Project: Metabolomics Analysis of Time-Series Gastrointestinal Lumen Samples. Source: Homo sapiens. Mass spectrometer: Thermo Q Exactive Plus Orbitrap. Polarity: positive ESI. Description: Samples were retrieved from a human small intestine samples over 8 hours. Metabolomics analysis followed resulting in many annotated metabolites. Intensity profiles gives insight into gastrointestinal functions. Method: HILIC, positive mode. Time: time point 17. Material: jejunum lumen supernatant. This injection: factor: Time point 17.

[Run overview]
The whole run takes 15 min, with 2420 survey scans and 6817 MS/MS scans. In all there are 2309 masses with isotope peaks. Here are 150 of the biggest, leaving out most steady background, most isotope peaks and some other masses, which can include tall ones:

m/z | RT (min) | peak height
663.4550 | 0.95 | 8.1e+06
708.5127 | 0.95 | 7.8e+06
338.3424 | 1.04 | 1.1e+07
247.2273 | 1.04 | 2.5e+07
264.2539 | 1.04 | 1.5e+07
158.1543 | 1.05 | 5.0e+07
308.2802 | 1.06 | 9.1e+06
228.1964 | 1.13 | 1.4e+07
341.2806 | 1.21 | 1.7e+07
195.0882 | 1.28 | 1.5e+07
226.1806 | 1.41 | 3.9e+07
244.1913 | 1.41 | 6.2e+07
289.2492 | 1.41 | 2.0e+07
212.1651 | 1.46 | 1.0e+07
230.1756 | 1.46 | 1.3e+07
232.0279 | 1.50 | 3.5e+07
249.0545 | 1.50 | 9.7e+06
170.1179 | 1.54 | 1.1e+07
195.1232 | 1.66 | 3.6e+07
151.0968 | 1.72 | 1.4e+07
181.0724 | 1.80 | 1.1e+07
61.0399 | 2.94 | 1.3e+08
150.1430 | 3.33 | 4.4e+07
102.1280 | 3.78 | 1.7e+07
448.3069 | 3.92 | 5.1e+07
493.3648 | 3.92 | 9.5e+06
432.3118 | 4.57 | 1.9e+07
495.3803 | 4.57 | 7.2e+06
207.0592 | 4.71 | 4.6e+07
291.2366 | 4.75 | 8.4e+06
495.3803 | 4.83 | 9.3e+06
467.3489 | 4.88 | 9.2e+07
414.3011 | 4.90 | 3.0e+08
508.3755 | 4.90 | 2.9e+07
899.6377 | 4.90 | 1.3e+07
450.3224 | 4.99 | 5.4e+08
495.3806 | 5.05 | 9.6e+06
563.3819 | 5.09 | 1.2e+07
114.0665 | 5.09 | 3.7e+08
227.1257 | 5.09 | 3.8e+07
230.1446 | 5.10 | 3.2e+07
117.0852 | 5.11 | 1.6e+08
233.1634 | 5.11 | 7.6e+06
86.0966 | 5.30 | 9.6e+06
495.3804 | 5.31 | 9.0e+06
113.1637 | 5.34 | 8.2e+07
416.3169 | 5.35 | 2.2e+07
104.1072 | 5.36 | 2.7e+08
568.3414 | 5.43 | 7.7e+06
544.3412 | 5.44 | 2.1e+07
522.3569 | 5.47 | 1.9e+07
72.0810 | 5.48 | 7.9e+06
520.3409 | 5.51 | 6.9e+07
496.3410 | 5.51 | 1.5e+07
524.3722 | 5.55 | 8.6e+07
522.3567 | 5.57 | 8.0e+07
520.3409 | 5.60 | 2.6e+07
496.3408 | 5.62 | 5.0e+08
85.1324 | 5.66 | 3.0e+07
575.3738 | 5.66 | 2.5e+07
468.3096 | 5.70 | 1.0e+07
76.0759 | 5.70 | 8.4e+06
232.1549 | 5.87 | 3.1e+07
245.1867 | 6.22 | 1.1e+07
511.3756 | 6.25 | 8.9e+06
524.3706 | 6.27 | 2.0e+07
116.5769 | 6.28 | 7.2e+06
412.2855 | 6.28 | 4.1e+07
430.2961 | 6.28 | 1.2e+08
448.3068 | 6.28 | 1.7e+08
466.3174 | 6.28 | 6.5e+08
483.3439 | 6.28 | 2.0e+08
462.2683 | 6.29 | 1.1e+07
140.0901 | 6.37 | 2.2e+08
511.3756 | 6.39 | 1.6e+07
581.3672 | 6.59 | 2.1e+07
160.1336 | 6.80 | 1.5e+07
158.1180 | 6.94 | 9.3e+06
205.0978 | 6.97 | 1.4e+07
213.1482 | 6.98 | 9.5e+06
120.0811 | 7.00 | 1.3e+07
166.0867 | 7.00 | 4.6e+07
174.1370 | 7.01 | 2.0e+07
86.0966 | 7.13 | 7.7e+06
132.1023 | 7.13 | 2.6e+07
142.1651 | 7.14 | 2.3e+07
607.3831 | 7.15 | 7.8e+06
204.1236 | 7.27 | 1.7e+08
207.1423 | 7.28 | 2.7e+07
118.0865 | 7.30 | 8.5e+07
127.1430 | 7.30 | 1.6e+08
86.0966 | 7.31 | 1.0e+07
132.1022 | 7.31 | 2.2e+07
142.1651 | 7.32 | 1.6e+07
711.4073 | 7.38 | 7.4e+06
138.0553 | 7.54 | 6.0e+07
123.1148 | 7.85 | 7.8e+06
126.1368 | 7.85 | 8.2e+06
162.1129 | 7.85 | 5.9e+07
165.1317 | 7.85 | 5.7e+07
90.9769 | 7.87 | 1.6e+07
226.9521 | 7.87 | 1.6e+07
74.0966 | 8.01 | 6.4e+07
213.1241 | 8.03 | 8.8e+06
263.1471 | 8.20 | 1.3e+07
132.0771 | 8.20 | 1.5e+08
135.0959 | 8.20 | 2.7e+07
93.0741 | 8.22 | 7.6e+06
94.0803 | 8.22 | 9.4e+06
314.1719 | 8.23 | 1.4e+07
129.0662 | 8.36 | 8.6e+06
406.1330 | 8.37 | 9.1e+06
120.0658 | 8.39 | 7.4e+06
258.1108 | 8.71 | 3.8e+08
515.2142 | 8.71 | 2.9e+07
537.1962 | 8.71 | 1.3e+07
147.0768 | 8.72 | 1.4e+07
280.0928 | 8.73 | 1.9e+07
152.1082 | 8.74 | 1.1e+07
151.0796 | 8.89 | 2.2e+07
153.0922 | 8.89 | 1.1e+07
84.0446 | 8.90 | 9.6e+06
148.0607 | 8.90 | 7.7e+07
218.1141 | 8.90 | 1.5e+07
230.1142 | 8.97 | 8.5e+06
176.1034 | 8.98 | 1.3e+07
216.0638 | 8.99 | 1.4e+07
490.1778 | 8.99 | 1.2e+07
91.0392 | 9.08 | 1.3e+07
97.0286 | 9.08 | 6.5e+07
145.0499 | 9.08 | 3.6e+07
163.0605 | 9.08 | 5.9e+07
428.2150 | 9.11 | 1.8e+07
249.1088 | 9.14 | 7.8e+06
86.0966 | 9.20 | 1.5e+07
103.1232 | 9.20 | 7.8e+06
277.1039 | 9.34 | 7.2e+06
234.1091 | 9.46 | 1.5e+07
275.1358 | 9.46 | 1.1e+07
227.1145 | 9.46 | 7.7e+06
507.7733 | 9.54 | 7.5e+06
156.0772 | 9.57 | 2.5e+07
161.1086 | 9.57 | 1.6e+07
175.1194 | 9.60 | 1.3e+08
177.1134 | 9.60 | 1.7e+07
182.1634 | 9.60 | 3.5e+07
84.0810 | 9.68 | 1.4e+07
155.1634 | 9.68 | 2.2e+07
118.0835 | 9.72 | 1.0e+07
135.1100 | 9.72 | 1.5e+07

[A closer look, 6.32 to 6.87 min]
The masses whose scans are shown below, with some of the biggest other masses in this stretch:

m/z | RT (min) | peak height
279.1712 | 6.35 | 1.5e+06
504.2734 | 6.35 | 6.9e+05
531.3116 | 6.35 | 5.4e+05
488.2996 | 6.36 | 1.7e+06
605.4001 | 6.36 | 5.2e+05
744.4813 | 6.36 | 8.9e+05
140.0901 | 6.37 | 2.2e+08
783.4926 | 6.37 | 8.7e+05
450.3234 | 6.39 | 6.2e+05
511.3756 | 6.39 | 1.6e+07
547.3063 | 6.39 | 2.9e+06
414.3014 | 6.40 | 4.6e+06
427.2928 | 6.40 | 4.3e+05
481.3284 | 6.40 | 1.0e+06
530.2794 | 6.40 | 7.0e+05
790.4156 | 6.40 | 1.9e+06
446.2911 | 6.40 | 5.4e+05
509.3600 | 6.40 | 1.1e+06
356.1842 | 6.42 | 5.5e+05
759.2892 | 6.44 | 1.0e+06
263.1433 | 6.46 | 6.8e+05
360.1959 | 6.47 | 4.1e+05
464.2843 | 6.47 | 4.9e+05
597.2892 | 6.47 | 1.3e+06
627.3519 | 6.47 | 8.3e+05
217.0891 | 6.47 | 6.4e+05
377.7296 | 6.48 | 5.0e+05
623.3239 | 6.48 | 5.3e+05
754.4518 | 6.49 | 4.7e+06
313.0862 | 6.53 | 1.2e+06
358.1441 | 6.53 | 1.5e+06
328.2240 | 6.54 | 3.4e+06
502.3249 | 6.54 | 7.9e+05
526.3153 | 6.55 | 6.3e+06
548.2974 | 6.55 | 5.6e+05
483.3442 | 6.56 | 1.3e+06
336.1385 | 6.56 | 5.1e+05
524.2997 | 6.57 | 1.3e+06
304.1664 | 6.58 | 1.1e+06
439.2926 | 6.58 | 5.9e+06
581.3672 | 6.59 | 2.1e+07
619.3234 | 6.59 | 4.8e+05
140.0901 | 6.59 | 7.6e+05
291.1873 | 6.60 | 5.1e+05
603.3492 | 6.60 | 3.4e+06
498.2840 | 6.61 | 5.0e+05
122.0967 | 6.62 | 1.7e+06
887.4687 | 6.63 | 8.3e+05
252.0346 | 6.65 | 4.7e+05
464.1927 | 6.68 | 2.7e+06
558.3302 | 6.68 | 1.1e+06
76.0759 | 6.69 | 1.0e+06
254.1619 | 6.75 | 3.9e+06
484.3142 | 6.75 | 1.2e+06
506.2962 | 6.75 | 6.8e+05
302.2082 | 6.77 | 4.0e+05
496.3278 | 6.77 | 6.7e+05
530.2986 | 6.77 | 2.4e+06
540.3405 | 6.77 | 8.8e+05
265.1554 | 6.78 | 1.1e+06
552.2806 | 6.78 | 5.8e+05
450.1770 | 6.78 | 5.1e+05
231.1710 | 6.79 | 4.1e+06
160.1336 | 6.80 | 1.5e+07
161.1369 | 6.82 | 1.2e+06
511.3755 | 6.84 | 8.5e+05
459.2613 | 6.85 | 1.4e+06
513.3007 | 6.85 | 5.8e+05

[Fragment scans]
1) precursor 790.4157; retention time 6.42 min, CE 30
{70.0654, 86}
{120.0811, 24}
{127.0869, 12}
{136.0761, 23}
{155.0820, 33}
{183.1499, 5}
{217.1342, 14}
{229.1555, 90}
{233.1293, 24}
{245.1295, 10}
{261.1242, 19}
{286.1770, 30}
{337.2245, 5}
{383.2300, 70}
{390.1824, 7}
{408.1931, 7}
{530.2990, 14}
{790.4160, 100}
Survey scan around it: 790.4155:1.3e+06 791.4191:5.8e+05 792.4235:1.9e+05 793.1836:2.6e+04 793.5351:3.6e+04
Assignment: [M+H]+ of C41H55N7O9; probably CCC(C)C(NC(=O)C1CCCN1C(=O)CNC(=O)C1CCCN1C(=O)C(Cc1ccccc1)NC(=O)C1CCCN1C(=O)C(N)Cc1ccc(O)cc1)C(=O)O or a near isomer.
Fragment ions: 790.4160 precursor | 530.2990 C27H40N5O6+ | 390.1824 C23H24N3O3+ | 383.2300 C18H31N4O5+ | 337.2245 C17H29N4O3+ | 286.1770 C13H24N3O4+ | 261.1242 C14H17N2O3+ | 245.1295 C14H17N2O2+ | 233.1293 C13H17N2O2+ | 229.1555 C11H21N2O3+ | 217.1342 C13H17N2O+ | 183.1499 C10H19N2O+ | 155.0820 C7H11N2O2+ | 136.0761 C8H10NO+ | 127.0869 C6H11N2O+ | 120.0811 C8H10N+ | 70.0654 C4H8N+

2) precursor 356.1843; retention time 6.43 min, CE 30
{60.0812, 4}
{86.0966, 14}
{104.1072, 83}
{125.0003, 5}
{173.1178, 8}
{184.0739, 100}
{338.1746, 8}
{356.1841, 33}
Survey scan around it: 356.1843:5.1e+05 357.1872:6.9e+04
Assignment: Probably LPC 6:0, C14H30NO7P, as [M+H]+.
Fragment ions: 356.1841 precursor | 184.0739 C5H15NO4P+ | 173.1178 C9H17O3+ | 125.0003 C2H6O4P+ | 104.1072 C5H14NO+ | 86.0966 C5H12N+

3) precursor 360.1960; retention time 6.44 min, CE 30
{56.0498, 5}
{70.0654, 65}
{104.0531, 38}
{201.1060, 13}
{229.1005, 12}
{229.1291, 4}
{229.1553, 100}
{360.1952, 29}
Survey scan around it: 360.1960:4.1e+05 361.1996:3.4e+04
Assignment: Ion C16H30N3O4S+, likely [M+H]+ of C16H29N3O4S; structure open. Likely class: Carboxylic acids and derivatives.
Fragment ions: 360.1952 precursor | 229.1553 C11H21N2O3+ | 229.1005 C10H17N2O2S+ | 201.1060 C9H17N2OS+ | 104.0531 C4H10NS+ | 70.0654 C4H8N+ | 56.0498 C3H6N+
Possible structures for C16H29N3O4S [M+H]+ (probability): Met-Pro-Leu, CSCCC(N)C(=O)N1CCCC1C(=O)NC(CC(C)C)C(=O)O, p=20% | Met-Pro-Ile, CCC(C)C(NC(=O)C1CCCN1C(=O)C(N)CCSC)C(=O)O, p=17% | not listed, p=63%

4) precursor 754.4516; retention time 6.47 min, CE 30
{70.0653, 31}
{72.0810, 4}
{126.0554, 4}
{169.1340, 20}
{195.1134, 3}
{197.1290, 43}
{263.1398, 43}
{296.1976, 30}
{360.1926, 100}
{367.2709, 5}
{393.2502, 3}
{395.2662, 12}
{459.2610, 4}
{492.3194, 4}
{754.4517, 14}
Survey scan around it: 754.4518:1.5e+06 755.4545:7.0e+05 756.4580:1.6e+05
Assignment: Ion C39H60N7O8+, likely [M+H]+ of C39H59N7O8; structure open. Likely class: Polypeptides.
Fragment ions: 754.4517 precursor | 459.2610 C24H35N4O5+ | 395.2662 C20H35N4O4+ | 360.1926 C19H26N3O4+ | 296.1976 C15H26N3O3+ | 263.1398 C14H19N2O3+ | 197.1290 C10H17N2O2+ | 169.1340 C9H17N2O+ | 126.0554 C6H8NO2+ | 70.0653 C4H8N+
Possible structures for C39H59N7O8 [M+H]+ (probability): CC(C)C(NC(=O)C1CCCN1)C(=O)NC(C(=O)NC(C(=O)N1CCCC1C(=O)N1CCCC1C(=O)NC(Cc1ccccc1)C(=O)O)C(C)C)C(C)C (in silico), p=8% | CC(C)C(N)C(=O)N1CCCC1C(=O)NC(C(=O)NC(C(=O)N1CCCC1C(=O)N1CCCC1C(=O)NC(Cc1ccccc1)C(=O)O)C(C)C)C(C)C (in silico), p=4% | not listed, p=88%

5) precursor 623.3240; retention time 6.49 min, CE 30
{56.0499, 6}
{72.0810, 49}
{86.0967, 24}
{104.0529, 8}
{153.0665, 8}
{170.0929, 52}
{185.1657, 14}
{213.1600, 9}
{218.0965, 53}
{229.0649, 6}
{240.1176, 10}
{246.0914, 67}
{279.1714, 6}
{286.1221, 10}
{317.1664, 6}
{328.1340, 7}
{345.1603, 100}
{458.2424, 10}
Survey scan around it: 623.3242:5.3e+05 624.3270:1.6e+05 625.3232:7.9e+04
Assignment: Ion C29H47N6O7S+, likely [M+H]+ of C29H46N6O7S; structure open. Likely class: Carboxylic acids and derivatives.
Fragment ions: 345.1603 C14H25N4O4S+ | 286.1221 C12H20N3O3S+ | 279.1714 C15H23N2O3+ | 240.1176 C11H18N3OS+ | 213.1600 C11H21N2O2+ | 185.1657 C10H21N2O+ | 170.0929 C7H12N3O2+ | 153.0665 C7H9N2O2+ | 104.0529 C4H10NS+ | 86.0967 C5H12N+ | 72.0810 C4H10N+ | 56.0499 C3H6N+
Possible structures for C29H46N6O7S [M+H]+ (probability): CSCCC(NC(=O)C(N)CC(N)=O)C(=O)NC(C(=O)NC(CC(C)C)C(=O)NC(Cc1ccccc1)C(=O)O)C(C)C (in silico), p=12% | not listed, p=88%

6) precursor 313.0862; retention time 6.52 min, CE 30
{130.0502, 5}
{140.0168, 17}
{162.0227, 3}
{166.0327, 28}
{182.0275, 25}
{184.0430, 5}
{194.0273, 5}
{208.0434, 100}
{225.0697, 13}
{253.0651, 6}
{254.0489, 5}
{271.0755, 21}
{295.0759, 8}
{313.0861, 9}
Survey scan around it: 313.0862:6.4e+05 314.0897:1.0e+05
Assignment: Ion formula C13H17N2O5S+; adduct and structure open. Likely class: Carboxylic acids and derivatives.
Fragment ions: 313.0861 precursor | 295.0759 C13H15N2O4S+ loss of H2O | 271.0755 C11H15N2O4S+ loss of C2H2O | 254.0489 C11H12NO4S+ loss of C2H5NO | 253.0651 C11H13N2O3S+ loss of C2H4O2 | 225.0697 C10H13N2O2S+ loss of C3H4O3 | 208.0434 C10H10NO2S+ | 194.0273 C9H8NO2S+ | 184.0430 C8H10NO2S+ | 182.0275 C8H8NO2S+ | 166.0327 C8H8NOS+ | 140.0168 C6H6NOS+ | 130.0502 C5H8NO3+

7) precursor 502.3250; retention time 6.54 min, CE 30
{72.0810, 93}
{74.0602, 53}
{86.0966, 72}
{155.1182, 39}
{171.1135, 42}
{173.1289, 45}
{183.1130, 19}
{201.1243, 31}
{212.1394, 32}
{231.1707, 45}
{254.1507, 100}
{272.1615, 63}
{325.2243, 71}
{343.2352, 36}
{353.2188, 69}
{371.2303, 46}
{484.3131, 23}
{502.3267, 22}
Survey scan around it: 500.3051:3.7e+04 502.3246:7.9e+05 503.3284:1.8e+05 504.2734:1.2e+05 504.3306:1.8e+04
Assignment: Ion C23H44N5O7+, likely [M+H]+ of C23H43N5O7; structure open. Likely class: Polypeptides.
Fragment ions: 502.3267 precursor | 484.3131 C23H42N5O6+ loss of H2O | 371.2303 C17H31N4O5+ | 353.2188 C17H29N4O4+ | 343.2352 C16H31N4O4+ | 325.2243 C16H29N4O3+ | 272.1615 C12H22N3O4+ | 254.1507 C12H20N3O3+ | 231.1707 C11H23N2O3+ | 212.1394 C10H18N3O2+ | 201.1243 C9H17N2O3+ | 183.1130 C9H15N2O2+ | 173.1289 C8H17N2O2+ | 171.1135 C8H15N2O2+ | 155.1182 C8H15N2O+ | 86.0966 C5H12N+ | 74.0602 C3H8NO+ | 72.0810 C4H10N+

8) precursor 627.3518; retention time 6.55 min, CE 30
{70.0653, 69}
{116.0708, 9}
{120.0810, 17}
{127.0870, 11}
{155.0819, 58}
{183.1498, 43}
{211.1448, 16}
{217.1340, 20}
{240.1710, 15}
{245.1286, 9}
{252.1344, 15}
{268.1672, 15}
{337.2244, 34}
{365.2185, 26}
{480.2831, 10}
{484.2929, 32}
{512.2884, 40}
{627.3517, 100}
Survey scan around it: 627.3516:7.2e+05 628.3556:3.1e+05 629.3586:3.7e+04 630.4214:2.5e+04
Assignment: Ion C32H47N6O7+, likely [M+H]+ of C32H46N6O7; structure open. Likely class: Polypeptides.
Fragment ions: 627.3517 precursor | 512.2884 C27H38N5O5+ | 484.2929 C26H38N5O4+ | 480.2831 C23H38N5O6+ | 365.2185 C18H29N4O4+ | 337.2244 C17H29N4O3+ | 268.1672 C15H24O4+• | 252.1344 C12H18N3O3+ | 245.1286 C14H17N2O2+ | 240.1710 C12H22N3O2+ | 217.1340 C13H17N2O+ | 211.1448 C11H19N2O2+ | 183.1498 C10H19N2O+ | 155.0819 C7H11N2O2+ | 127.0870 C6H11N2O+ | 120.0810 C8H10N+ | 116.0708 C5H10NO2+ | 70.0653 C4H8N+
Possible structures for C32H46N6O7 [M+H]+ (probability): Isoleucine, L-prolyl-phenylalanyl-prolylglycyl-prolyl-, CCC(C)C(NC(=O)C1CCCN1C(=O)CNC(=O)C1CCCN1C(=O)C(Cc1ccccc1)NC(=O)C1CCCN1)C(=O)O, p=14% | CC(C)CC(NC(=O)C1CCCN1C(=O)CNC(=O)C1CCCN1C(=O)C(N)Cc1ccccc1)C(=O)N1CCCC1C(=O)O (in silico), p=5% | CCC(C)C(NC(=O)C1CCCN1C(=O)CNC(=O)C1CCCN1C(=O)C(N)Cc1ccccc1)C(=O)N1CCCC1C(=O)O (in silico), p=3% | not listed, p=78%

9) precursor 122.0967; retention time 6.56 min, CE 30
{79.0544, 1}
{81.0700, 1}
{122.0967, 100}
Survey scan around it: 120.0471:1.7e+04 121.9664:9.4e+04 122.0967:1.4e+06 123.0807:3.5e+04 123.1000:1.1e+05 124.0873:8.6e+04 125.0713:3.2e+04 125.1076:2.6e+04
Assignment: Ion formula C8H12N+; adduct and structure open. This scan alone may not settle the call.
Fragment ions: 122.0967 precursor | 81.0700 C6H9+ loss of C2H3N | 79.0544 C6H7+ loss of C2H5N

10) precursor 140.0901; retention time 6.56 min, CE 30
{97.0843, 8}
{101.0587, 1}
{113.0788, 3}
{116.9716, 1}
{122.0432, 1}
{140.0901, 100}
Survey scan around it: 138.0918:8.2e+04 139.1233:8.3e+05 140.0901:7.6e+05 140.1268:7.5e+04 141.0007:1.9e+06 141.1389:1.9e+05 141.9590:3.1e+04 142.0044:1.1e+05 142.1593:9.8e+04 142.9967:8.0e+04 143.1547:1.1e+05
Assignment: Precursor loses HCN to 113.0788, HNCO to 97.0843.

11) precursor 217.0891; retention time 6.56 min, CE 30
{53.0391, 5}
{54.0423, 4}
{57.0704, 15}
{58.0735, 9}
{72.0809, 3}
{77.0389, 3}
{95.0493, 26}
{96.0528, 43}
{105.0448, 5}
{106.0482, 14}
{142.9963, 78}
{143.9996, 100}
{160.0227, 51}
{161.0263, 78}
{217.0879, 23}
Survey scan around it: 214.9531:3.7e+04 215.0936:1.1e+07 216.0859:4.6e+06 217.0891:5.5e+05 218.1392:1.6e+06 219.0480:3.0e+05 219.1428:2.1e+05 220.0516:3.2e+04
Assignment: Likely magnesium adduct ion: MgC4H16N3O4Na+.

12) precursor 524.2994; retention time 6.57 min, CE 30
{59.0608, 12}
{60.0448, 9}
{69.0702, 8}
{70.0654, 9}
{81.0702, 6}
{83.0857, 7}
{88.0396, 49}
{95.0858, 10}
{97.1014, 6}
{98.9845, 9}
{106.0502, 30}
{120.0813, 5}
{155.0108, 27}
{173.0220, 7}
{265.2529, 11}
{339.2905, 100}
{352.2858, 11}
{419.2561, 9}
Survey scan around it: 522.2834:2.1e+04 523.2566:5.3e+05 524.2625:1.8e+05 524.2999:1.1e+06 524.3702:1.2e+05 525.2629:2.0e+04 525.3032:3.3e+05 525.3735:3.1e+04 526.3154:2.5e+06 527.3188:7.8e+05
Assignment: [M+H]+ of C24H46NO9P. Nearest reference: LPS 18:1; the fit is partial. Double-bond position and branching are not determined. Belongs to lysophosphatidylserine.
Fragment ions: 352.2858 C21H38NO3+ | 339.2905 C21H39O3+ | 265.2529 C18H33O+ | 173.0220 C3H10O6P+ | 155.0108 C3H8O5P+ | 106.0502 C3H8NO3+ | 98.9845 H4O4P+ | 88.0396 C3H6NO2+ | 81.0702 C6H9+

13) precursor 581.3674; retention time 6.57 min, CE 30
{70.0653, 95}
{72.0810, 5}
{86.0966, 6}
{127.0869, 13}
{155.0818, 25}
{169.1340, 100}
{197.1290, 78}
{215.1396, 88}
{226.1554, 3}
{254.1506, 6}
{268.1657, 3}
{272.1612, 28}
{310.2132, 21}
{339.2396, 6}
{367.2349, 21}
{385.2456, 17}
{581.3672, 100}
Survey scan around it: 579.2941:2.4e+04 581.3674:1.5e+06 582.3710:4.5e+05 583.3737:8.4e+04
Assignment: Ion C28H49N6O7+, likely [M+H]+ of C28H48N6O7; structure open. Likely class: Polypeptides.
Fragment ions: 581.3672 precursor | 385.2456 C18H33N4O5+ | 367.2349 C18H31N4O4+ | 339.2396 C17H31N4O3+ | 310.2132 C16H28N3O3+ | 272.1612 C12H22N3O4+ | 254.1506 C12H20N3O3+ | 215.1396 C10H19N2O3+ | 197.1290 C10H17N2O2+ | 169.1340 C9H17N2O+ | 155.0818 C7H11N2O2+ | 127.0869 C6H11N2O+ | 86.0966 C5H12N+ | 72.0810 C4H10N+ | 70.0653 C4H8N+
Possible structures for C28H48N6O7 [M+H]+ (probability): CC(C)CC(NC(=O)C(NC(=O)C1CCCN1)C(C)C)C(=O)NCC(=O)N1CCCC1C(=O)NC(C(=O)O)C(C)C, p=42% | not listed, p=58%

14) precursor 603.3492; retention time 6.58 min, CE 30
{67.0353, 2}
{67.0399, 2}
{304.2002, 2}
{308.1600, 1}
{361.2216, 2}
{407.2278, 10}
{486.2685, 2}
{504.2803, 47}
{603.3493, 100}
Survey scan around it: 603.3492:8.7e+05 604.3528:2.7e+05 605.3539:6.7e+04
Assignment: Elutes with scan 13, and the two masses fit one molecule, C28H48N6O7, as [M+H]+ there and [M+Na]+ here. So this ion is probably C28H48N6NaO7+.
Fragment ions: 603.3493 precursor | 504.2803 C23H39N5NaO6+ loss of C5H9NO | 407.2278 C18H32N4NaO5+

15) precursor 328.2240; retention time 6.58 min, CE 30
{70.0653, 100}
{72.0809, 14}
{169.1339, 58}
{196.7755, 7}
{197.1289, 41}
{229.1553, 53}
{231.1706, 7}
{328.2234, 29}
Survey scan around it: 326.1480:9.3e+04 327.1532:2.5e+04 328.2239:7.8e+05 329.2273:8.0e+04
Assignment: Tentatively Diprotin B, CC(C)CC(NC(=O)C1CCCN1C(=O)C(N)C(C)C)C(=O)O or a related isomer (C16H29N3O4, [M+H]+). Likely class: Carboxylic acids and derivatives.
Fragment ions: 328.2234 precursor | 231.1706 C11H23N2O3+ loss of C5H7NO | 229.1553 C11H21N2O3+ loss of C5H9NO | 197.1289 C10H17N2O2+ | 169.1339 C9H17N2O+ | 72.0809 C4H10N+ | 70.0653 C4H8N+
Possible structures for C16H29N3O4 [M+H]+ (probability): Diprotin B, CC(C)CC(NC(=O)C1CCCN1C(=O)C(N)C(C)C)C(=O)O, p=30% | CCC(C)C(NC(=O)C1CCCN1C(=O)C(N)C(C)C)C(=O)O, p=11% | not listed, p=59%

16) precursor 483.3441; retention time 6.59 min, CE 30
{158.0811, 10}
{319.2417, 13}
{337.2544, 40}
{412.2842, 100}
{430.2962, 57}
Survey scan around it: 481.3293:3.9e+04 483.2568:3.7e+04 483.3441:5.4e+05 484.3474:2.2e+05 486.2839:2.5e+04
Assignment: [M+NH4]+ of C26H43NO6; best candidate, uncertain: glycocholic acid, CC(CCC(=O)NCC(=O)O)C1CCC2C3C(O)CC4CC(O)CCC4(C)C3CC(O)C12C.

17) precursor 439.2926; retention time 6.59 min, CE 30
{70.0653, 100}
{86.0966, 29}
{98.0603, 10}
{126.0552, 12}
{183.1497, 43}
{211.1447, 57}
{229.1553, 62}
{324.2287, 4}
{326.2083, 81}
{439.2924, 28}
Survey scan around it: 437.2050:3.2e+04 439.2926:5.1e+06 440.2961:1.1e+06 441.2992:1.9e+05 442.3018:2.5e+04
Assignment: Ion C22H39N4O5+, likely [M+H]+ of C22H38N4O5; structure open. Likely class: Polypeptides.
Fragment ions: 439.2924 precursor | 326.2083 C16H28N3O4+ | 324.2287 C17H30N3O3+ | 229.1553 C11H21N2O3+ | 211.1447 C11H19N2O2+ | 183.1497 C10H19N2O+ | 126.0552 C6H8NO2+ | 98.0603 C5H8NO+ | 86.0966 C5H12N+ | 70.0653 C4H8N+
Possible structures for C22H38N4O5 [M+H]+ (probability): CC(C)CC(N)C(=O)N1CCCC1C(=O)N1CCCC1C(=O)NC(CC(C)C)C(=O)O, p=4% | CCC(C)C(NC(=O)C1CCCN1C(=O)C1CCCN1C(=O)C(N)CC(C)C)C(=O)O (in silico), p=4% | CCC(C)C(N)C(=O)N1CCCC1C(=O)N1CCCC1C(=O)NC(C(=O)O)C(C)CC (in silico), p=3% | CCC(C)C(N)C(=O)N1CCCC1C(=O)N1CCCC1C(=O)NC(CC(C)C)C(=O)O (in silico), p=3% | not listed, p=86%

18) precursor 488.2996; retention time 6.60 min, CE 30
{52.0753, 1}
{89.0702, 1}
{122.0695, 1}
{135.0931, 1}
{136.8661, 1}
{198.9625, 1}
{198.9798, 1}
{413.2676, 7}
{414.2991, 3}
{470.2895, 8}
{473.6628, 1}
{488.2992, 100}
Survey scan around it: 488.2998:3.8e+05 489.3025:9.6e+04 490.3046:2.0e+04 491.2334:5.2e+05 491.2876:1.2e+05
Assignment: Ion C26H43NNaO6+, likely [M+Na]+ of C26H43NO6; structure open. Likely class: Steroids and steroid derivatives. This scan alone may not settle the call.
Fragment ions: 488.2992 precursor | 470.2895 C26H41NNaO5+ loss of H2O | 414.2991 C24H41NNaO3+ loss of C2H2O3 | 413.2676 C24H38NaO4+ loss of C2H5NO2
Possible structures for C26H43NO6 [M+Na]+ (probability): CC(CCC(=O)NCC(=O)O)C1CCC2C3CC(O)C4CC(O)CCC4(C)C3CC(O)C12C, p=22% | glycocholic acid, CC(CCC(=O)NCC(=O)O)C1CCC2C3C(O)CC4CC(O)CCC4(C)C3CC(O)C12C, p=8% | CC(CCC(=O)NCC(=O)O)C1CCC2C3(O)CCC4CC(O)CCC4(C)C3CC(O)C12C, p=7% | glycohyocholic acid, CC(CCC(=O)NCC(=O)O)C1CCC2C3C(O)C(O)C4CC(O)CCC4(C)C3CCC12C, p=6% | not listed, p=57%

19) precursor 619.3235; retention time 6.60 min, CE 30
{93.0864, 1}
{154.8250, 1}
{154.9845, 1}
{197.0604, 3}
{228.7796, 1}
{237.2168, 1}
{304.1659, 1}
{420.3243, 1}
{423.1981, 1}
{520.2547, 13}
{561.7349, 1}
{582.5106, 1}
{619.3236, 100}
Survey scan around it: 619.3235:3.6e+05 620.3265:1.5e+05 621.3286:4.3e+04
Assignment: Comes out with scan 13, and the two masses fit one molecule, C28H48N6O7, as [M+H]+ there and [M+K]+ here. Tentatively CC(C)CC(NC(=O)C(NC(=O)C1CCCN1)C(C)C)C(=O)NCC(=O)N1CCCC1C(=O)NC(C(=O)O)C(C)C or a related isomer (C28H48N6O7, [M+K]+). Likely class: Polypeptides. Another ion of the same compound would help confirm this.
Fragment ions: 619.3236 precursor | 520.2547 C23H39KN5O6+ loss of C5H9NO | 423.1981 C13H32KN6O7+ | 304.1659 C16H22N3O3+ | 197.0604 C13H9O2+

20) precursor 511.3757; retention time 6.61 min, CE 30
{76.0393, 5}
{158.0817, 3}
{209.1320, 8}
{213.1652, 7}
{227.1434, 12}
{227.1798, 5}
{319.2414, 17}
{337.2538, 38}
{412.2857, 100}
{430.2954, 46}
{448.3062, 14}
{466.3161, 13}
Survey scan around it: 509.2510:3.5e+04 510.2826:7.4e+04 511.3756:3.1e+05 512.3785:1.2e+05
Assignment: Ion C28H51N2O6+, likely [M+NH4]+ of C28H47NO6; structure open. Likely class: Steroids and steroid derivatives.
Fragment ions: 466.3161 C26H44NO6+ loss of C2H7N | 448.3062 C26H42NO5+ | 430.2954 C26H40NO4+ | 412.2857 C26H38NO3+ | 227.1798 C17H23+ | 227.1434 C16H19O+ | 213.1652 C16H21+ | 76.0393 C2H6NO2+

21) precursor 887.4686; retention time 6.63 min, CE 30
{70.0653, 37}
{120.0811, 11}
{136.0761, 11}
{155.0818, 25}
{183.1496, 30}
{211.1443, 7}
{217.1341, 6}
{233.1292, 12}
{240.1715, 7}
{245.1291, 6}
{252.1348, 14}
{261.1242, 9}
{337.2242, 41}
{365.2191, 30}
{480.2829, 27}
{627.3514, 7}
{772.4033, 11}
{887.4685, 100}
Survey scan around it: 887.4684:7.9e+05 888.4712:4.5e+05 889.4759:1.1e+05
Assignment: Ion C46H63N8O10+, likely [M+H]+ of C46H62N8O10; structure open. Likely class: Carboxylic acids and derivatives.
Fragment ions: 887.4685 precursor | 772.4033 C41H54N7O8+ | 627.3514 C32H47N6O7+ | 365.2191 C18H29N4O4+ | 337.2242 C17H29N4O3+ | 261.1242 C14H17N2O3+ | 252.1348 C12H18N3O3+ | 245.1291 C14H17N2O2+ | 240.1715 C12H22N3O2+ | 233.1292 C13H17N2O2+ | 217.1341 C13H17N2O+ | 211.1443 C11H19N2O2+ | 183.1496 C10H19N2O+ | 155.0818 C7H11N2O2+ | 136.0761 C8H10NO+ | 120.0811 C8H10N+ | 70.0653 C4H8N+
Possible structures for C46H62N8O10 [M+H]+ (probability): CCC(C)C(NC(=O)C1CCCN1C(=O)CNC(=O)C1CCCN1C(=O)C(Cc1ccccc1)NC(=O)C1CCCN1C(=O)C(N)Cc1ccc(O)cc1)C(=O)N1CCCC1C(=O)O, p=49% | CC(C)CC(NC(=O)C1CCCN1C(=O)CNC(=O)C1CCCN1C(=O)C(Cc1ccccc1)NC(=O)C1CCCN1C(=O)C(N)Cc1ccc(O)cc1)C(=O)N1CCCC1C(=O)O (in silico), p=4% | not listed, p=47%

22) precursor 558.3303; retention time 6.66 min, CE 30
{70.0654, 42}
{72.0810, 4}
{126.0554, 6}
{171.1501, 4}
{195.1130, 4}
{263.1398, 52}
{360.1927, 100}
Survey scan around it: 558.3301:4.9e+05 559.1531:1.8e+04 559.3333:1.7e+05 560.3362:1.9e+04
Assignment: [M+H]+ of C29H43N5O6; probably CC(C)C(N)C(=O)NC(C(=O)N1CCCC1C(=O)N1CCCC1C(=O)NC(Cc1ccccc1)C(=O)O)C(C)C or a near isomer. Likely class: Polypeptides.
Fragment ions: 360.1927 C19H26N3O4+ | 263.1398 C14H19N2O3+ | 171.1501 C9H19N2O+ | 126.0554 C6H8NO2+ | 72.0810 C4H10N+ | 70.0654 C4H8N+

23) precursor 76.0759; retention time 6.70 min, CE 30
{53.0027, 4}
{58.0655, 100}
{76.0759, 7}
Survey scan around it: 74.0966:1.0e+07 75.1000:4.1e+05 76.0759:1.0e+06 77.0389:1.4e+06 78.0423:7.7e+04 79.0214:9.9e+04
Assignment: Likely 1-Amino-2-propanol, CC(O)CN (C3H9NO, [M+H]+). Likely class: Organonitrogen compounds.
Fragment ions: 76.0759 precursor | 58.0655 C3H8N+ loss of H2O
Possible structures for C3H9NO [M+H]+ (probability): 1-Amino-2-propanol, CC(O)CN, p=73% | 3-Amino-1-propanol, NCCCO, p=8% | Alaninol, CC(N)CO, p=6% | not listed, p=13%

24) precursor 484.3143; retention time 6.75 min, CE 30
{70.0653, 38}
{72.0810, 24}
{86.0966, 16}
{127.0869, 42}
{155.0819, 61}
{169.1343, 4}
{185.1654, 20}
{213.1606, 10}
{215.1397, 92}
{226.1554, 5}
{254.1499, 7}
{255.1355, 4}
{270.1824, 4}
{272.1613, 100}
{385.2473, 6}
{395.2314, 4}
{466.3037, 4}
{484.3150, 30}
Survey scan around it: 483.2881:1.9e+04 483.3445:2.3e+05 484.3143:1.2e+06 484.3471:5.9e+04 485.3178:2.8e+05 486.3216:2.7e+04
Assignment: Ion C23H42N5O6+, likely [M+H]+ of C23H41N5O6; structure open. Likely class: Polypeptides.
Fragment ions: 484.3150 precursor | 466.3037 C23H40N5O5+ loss of H2O | 272.1613 C12H22N3O4+ | 270.1824 C13H24N3O3+ | 255.1355 C12H19N2O4+ | 254.1499 C12H20N3O3+ | 226.1554 C11H20N3O2+ | 215.1397 C10H19N2O3+ | 213.1606 C11H21N2O2+ | 185.1654 C10H21N2O+ | 155.0819 C7H11N2O2+ | 127.0869 C6H11N2O+ | 86.0966 C5H12N+ | 72.0810 C4H10N+ | 70.0653 C4H8N+
Possible structures for C23H41N5O6 [M+H]+ (probability): CC(C)CC(NC(=O)C(N)C(C)C)C(=O)NCC(=O)N1CCCC1C(=O)NC(C(=O)O)C(C)C, p=47% | CCC(C)C(NC(=O)C(N)C(C)C)C(=O)NCC(=O)N1CCCC1C(=O)NC(C(=O)O)C(C)C (in silico), p=4% | CCC(C)C(N)C(=O)NC(C(=O)NCC(=O)N1CCCC1C(=O)NC(C(=O)O)C(C)C)C(C)C (in silico), p=4% | not listed, p=45%

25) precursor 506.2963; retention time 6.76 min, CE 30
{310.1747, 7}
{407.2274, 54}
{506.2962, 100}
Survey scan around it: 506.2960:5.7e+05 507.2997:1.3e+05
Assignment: Elutes with scan 24, and the two masses fit one molecule, C23H41N5O6, as [M+H]+ there and [M+Na]+ here. So this ion is probably C23H41N5NaO6+.
Fragment ions: 506.2962 precursor | 407.2274 C18H32N4NaO5+ loss of C5H9NO | 310.1747 C13H25N3NaO4+
Possible structures for C23H41N5O6 [M+Na]+ (probability): CC(C)CC(NC(=O)C(N)C(C)C)C(=O)NCC(=O)N1CCCC1C(=O)NC(C(=O)O)C(C)C, p=10% | CC(C)CC(N)C(=O)NC(C(=O)NCC(=O)N1CCCC1C(=O)NC(C(=O)O)C(C)C)C(C)C (in silico), p=3% | CCC(C)C(N)C(=O)NC(C(=O)NCC(=O)N1CCCC1C(=O)NC(C(=O)O)C(C)C)C(C)C (in silico), p=3% | not listed, p=84%

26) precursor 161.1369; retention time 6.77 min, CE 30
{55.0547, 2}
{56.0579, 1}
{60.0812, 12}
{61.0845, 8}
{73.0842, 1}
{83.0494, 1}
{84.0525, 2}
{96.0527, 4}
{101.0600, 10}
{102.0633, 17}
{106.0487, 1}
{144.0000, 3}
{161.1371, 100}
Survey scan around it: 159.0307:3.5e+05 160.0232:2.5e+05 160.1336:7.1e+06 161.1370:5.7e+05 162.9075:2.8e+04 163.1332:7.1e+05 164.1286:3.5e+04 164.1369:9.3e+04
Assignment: Ion formula C8H18NO2+; adduct and structure open. What was isolated is the M+1 isotope of that ion.

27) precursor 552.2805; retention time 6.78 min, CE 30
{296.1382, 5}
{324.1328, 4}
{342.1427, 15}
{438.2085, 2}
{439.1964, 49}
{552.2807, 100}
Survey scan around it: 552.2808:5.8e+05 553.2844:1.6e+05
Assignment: Tentatively CC(C)CC(NC(=O)C1CCCN1C(=O)C(Cc1ccccc1)NC(=O)C1CCCN1C(=O)CN)C(=O)O or a related isomer (C27H39N5O6, [M+Na]+). Likely class: Polypeptides.
Fragment ions: 552.2807 precursor | 439.1964 C21H28N4NaO5+ | 324.1328 C16H19N3NaO3+ | 296.1382 C15H19N3NaO2+

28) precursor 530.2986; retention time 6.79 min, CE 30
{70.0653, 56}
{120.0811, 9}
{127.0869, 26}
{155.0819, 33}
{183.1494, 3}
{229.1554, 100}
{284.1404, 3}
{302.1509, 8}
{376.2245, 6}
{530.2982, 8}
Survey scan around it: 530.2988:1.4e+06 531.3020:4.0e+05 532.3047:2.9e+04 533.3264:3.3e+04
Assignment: Appears at about the same time as scan 27, and the two masses fit one molecule, C27H39N5O6, as [M+Na]+ there and [M+H]+ here. That would make the ion C27H40N5O6+.
Fragment ions: 530.2982 precursor | 376.2245 C20H30N3O4+ | 302.1509 C16H20N3O3+ | 229.1554 C11H21N2O3+ | 155.0819 C7H11N2O2+ | 127.0869 C6H11N2O+ | 120.0811 C8H10N+ | 70.0653 C4H8N+
Possible structures for C27H39N5O6 [M+H]+ (probability): CCC(C)C(NC(=O)C1CCCN1C(=O)C(Cc1ccccc1)NC(=O)C1CCCN1C(=O)CN)C(=O)O, p=49% | CC(C)CC(NC(=O)C1CCCN1C(=O)C(Cc1ccccc1)NC(=O)C1CCCN1C(=O)CN)C(=O)O, p=21% | not listed, p=30%

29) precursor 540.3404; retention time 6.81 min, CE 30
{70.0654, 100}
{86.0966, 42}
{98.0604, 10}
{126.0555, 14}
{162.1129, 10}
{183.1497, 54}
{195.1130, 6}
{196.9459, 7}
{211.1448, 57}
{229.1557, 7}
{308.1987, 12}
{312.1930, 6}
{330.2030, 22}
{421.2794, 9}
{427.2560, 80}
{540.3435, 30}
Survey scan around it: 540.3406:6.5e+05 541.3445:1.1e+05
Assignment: Tentatively CCC(C)C(N)C(=O)N1CCCC1C(=O)N1CCCC1C(=O)NC(CC(C)C)C(=O)NC(C(=O)O)C(C)O or a related isomer (C26H45N5O7, [M+H]+). Likely class: Polypeptides.
Fragment ions: 540.3435 precursor | 427.2560 C20H35N4O6+ | 330.2030 C15H28N3O5+ | 312.1930 C15H26N3O4+ | 308.1987 C18H28O4+• | 229.1557 C11H21N2O3+ | 211.1448 C11H19N2O2+ | 195.1130 C10H15N2O2+ | 183.1497 C10H19N2O+ | 162.1129 C7H16NO3+ | 126.0555 C6H8NO2+ | 98.0604 C5H8NO+ | 86.0966 C5H12N+ | 70.0654 C4H8N+
Possible structures for C26H45N5O7 [M+H]+ (probability): CCC(C)C(N)C(=O)N1CCCC1C(=O)N1CCCC1C(=O)NC(CC(C)C)C(=O)NC(C(=O)O)C(C)O, p=28% | CCC(C)C(N)C(=O)N1CCCC1C(=O)N1CCCC1C(=O)NC(C(=O)NC(C(=O)O)C(C)O)C(C)CC (in silico), p=3% | CC(C)CC(N)C(=O)N1CCCC1C(=O)N1CCCC1C(=O)NC(CC(C)C)C(=O)NC(C(=O)O)C(C)O (in silico), p=3% | not listed, p=66%

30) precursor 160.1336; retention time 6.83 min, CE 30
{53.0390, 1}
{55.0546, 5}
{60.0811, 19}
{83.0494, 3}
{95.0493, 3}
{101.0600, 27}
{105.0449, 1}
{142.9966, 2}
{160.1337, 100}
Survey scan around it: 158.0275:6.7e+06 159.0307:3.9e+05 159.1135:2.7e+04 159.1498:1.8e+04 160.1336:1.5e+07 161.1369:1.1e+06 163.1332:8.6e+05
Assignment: Ion formula C8H18NO2+; adduct and structure open.
Fragment ions: 160.1337 precursor | 101.0600 C5H9O2+ loss of C3H9N | 83.0494 C5H7O+ | 60.0811 C3H10N+ | 55.0546 C4H7+

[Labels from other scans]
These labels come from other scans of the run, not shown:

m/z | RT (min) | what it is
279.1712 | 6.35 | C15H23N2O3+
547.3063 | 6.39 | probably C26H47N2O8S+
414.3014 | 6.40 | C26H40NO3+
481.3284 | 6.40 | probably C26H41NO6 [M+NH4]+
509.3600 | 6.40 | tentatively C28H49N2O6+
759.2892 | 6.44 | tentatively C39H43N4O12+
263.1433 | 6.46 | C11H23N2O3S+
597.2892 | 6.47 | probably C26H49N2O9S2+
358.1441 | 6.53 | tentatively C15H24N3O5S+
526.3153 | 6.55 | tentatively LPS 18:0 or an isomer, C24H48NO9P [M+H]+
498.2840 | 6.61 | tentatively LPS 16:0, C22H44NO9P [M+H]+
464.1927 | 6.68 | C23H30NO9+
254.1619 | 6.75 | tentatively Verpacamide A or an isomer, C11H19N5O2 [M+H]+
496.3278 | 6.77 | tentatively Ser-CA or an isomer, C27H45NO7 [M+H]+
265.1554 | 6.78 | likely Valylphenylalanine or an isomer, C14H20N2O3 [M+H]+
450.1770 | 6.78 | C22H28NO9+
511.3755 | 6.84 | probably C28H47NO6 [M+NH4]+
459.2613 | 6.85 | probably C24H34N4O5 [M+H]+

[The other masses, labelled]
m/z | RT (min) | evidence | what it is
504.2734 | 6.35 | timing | probably [M+K]+ of the molecule that gives 488.2996 (C26H43NO6)
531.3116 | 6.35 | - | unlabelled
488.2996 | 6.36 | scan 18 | probably C26H43NO6 [M+Na]+
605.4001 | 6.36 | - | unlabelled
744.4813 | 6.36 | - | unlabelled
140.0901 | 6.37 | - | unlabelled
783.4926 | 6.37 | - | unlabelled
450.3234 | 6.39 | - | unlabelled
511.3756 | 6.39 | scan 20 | probably C28H47NO6 [M+NH4]+
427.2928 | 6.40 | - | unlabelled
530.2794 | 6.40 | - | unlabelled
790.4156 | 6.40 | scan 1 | likely CCC(C)C(NC(=O)C1CCCN1C(=O)CNC(=O)C1CCCN1C(=O)C(Cc1ccccc1)NC(=O)C1CCCN1C(=O)C(N)Cc1ccc(O)cc1)C(=O)O or an isomer, C41H55N7O9 [M+H]+
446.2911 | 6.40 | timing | probably [M+H-H2O]+ of the molecule that gives 481.3284 (C26H41NO6)
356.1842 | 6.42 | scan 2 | likely LPC 6:0, C14H30NO7P [M+H]+
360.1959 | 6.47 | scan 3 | probably C16H29N3O4S [M+H]+
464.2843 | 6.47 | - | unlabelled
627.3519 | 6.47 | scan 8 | probably C32H46N6O7 [M+H]+
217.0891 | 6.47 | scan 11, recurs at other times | probably a magnesium adduct ion (perhaps background, or a peak's tail)
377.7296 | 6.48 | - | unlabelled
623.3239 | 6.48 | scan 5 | probably C29H46N6O7S [M+H]+
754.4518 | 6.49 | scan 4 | probably C39H59N7O8 [M+H]+
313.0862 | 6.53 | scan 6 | C13H17N2O5S+
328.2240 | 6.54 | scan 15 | tentatively Diprotin B or an isomer, C16H29N3O4 [M+H]+
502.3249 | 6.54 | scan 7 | probably C23H43N5O7 [M+H]+
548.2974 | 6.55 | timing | probably [M+Na]+ of the molecule that gives 526.3153 (tentatively LPS 18:0 or an isomer)
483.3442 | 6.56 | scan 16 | tentatively glycocholic acid, C26H43NO6 [M+NH4]+
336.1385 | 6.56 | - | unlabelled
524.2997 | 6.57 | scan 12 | tentatively LPS 18:1 or an isomer, C24H46NO9P [M+H]+
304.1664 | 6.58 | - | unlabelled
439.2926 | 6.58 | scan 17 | probably C22H38N4O5 [M+H]+
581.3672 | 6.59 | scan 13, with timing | probably [M+H]+ of the molecule that gives 619.3234 (C28H48N6O7)
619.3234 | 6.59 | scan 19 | tentatively CC(C)CC(NC(=O)C(NC(=O)C1CCCN1)C(C)C)C(=O)NCC(=O)N1CCCC1C(=O)NC(C(=O)O)C(C)C or an isomer, C28H48N6O7 [M+K]+
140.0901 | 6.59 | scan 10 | unlabelled
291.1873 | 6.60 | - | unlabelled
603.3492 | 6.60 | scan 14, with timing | probably [M+Na]+ of the molecule that gives 619.3234 (C28H48N6O7)
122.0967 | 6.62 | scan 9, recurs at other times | probably C8H12N+ (perhaps background, or a peak's tail)
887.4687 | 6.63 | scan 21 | probably C46H62N8O10 [M+H]+
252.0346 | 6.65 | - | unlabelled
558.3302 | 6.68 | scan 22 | likely CC(C)C(N)C(=O)NC(C(=O)N1CCCC1C(=O)N1CCCC1C(=O)NC(Cc1ccccc1)C(=O)O)C(C)C or an isomer, C29H43N5O6 [M+H]+
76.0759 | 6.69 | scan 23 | likely 1-Amino-2-propanol, C3H9NO [M+H]+
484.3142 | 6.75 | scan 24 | probably C23H41N5O6 [M+H]+
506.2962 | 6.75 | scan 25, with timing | probably [M+Na]+ of the molecule that gives 484.3142 (C23H41N5O6)
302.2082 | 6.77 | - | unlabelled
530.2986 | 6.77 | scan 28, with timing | probably [M+H]+ of the molecule that gives 552.2806 (C27H39N5O6)
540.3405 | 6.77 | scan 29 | tentatively CCC(C)C(N)C(=O)N1CCCC1C(=O)N1CCCC1C(=O)NC(CC(C)C)C(=O)NC(C(=O)O)C(C)O or an isomer, C26H45N5O7 [M+H]+
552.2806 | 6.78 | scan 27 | tentatively CC(C)CC(NC(=O)C1CCCN1C(=O)C(Cc1ccccc1)NC(=O)C1CCCN1C(=O)CN)C(=O)O or an isomer, C27H39N5O6 [M+Na]+
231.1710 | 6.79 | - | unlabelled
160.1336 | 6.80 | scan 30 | C8H18NO2+
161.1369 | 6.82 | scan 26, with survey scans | probably an isotope peak of 160.1336
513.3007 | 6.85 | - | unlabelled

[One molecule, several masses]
- At 6.36 min, 2 masses probably come from one molecule, C26H43NO6: 488.2996 [M+Na]+ and 504.2734 [M+K]+.
- At 6.40 min, 2 masses probably come from one molecule, C26H41NO6: 481.3284 [M+NH4]+ and 446.2911 [M+H-H2O]+.
- At 6.55 min, 2 masses probably come from one molecule, tentatively LPS 18:0 or an isomer (C24H48NO9P): 526.3153 [M+H]+ and 548.2974 [M+Na]+.
- At 6.59 min, 3 masses probably come from one molecule, tentatively CC(C)CC(NC(=O)C(NC(=O)C1CCCN1)C(C)C)C(=O)NCC(=O)N1CCCC1C(=O)NC(C(=O)O)C(C)C or an isomer (C28H48N6O7): 619.3234 [M+K]+, 581.3672 [M+H]+ and 603.3492 [M+Na]+.
- At 6.75 min, 2 masses probably come from one molecule, C23H41N5O6: 484.3142 [M+H]+ and 506.2962 [M+Na]+.
- At 6.78 min, 2 masses probably come from one molecule, tentatively CC(C)CC(NC(=O)C1CCCN1C(=O)C(Cc1ccccc1)NC(=O)C1CCCN1C(=O)CN)C(=O)O or an isomer (C27H39N5O6): 552.2806 [M+Na]+ and 530.2986 [M+H]+.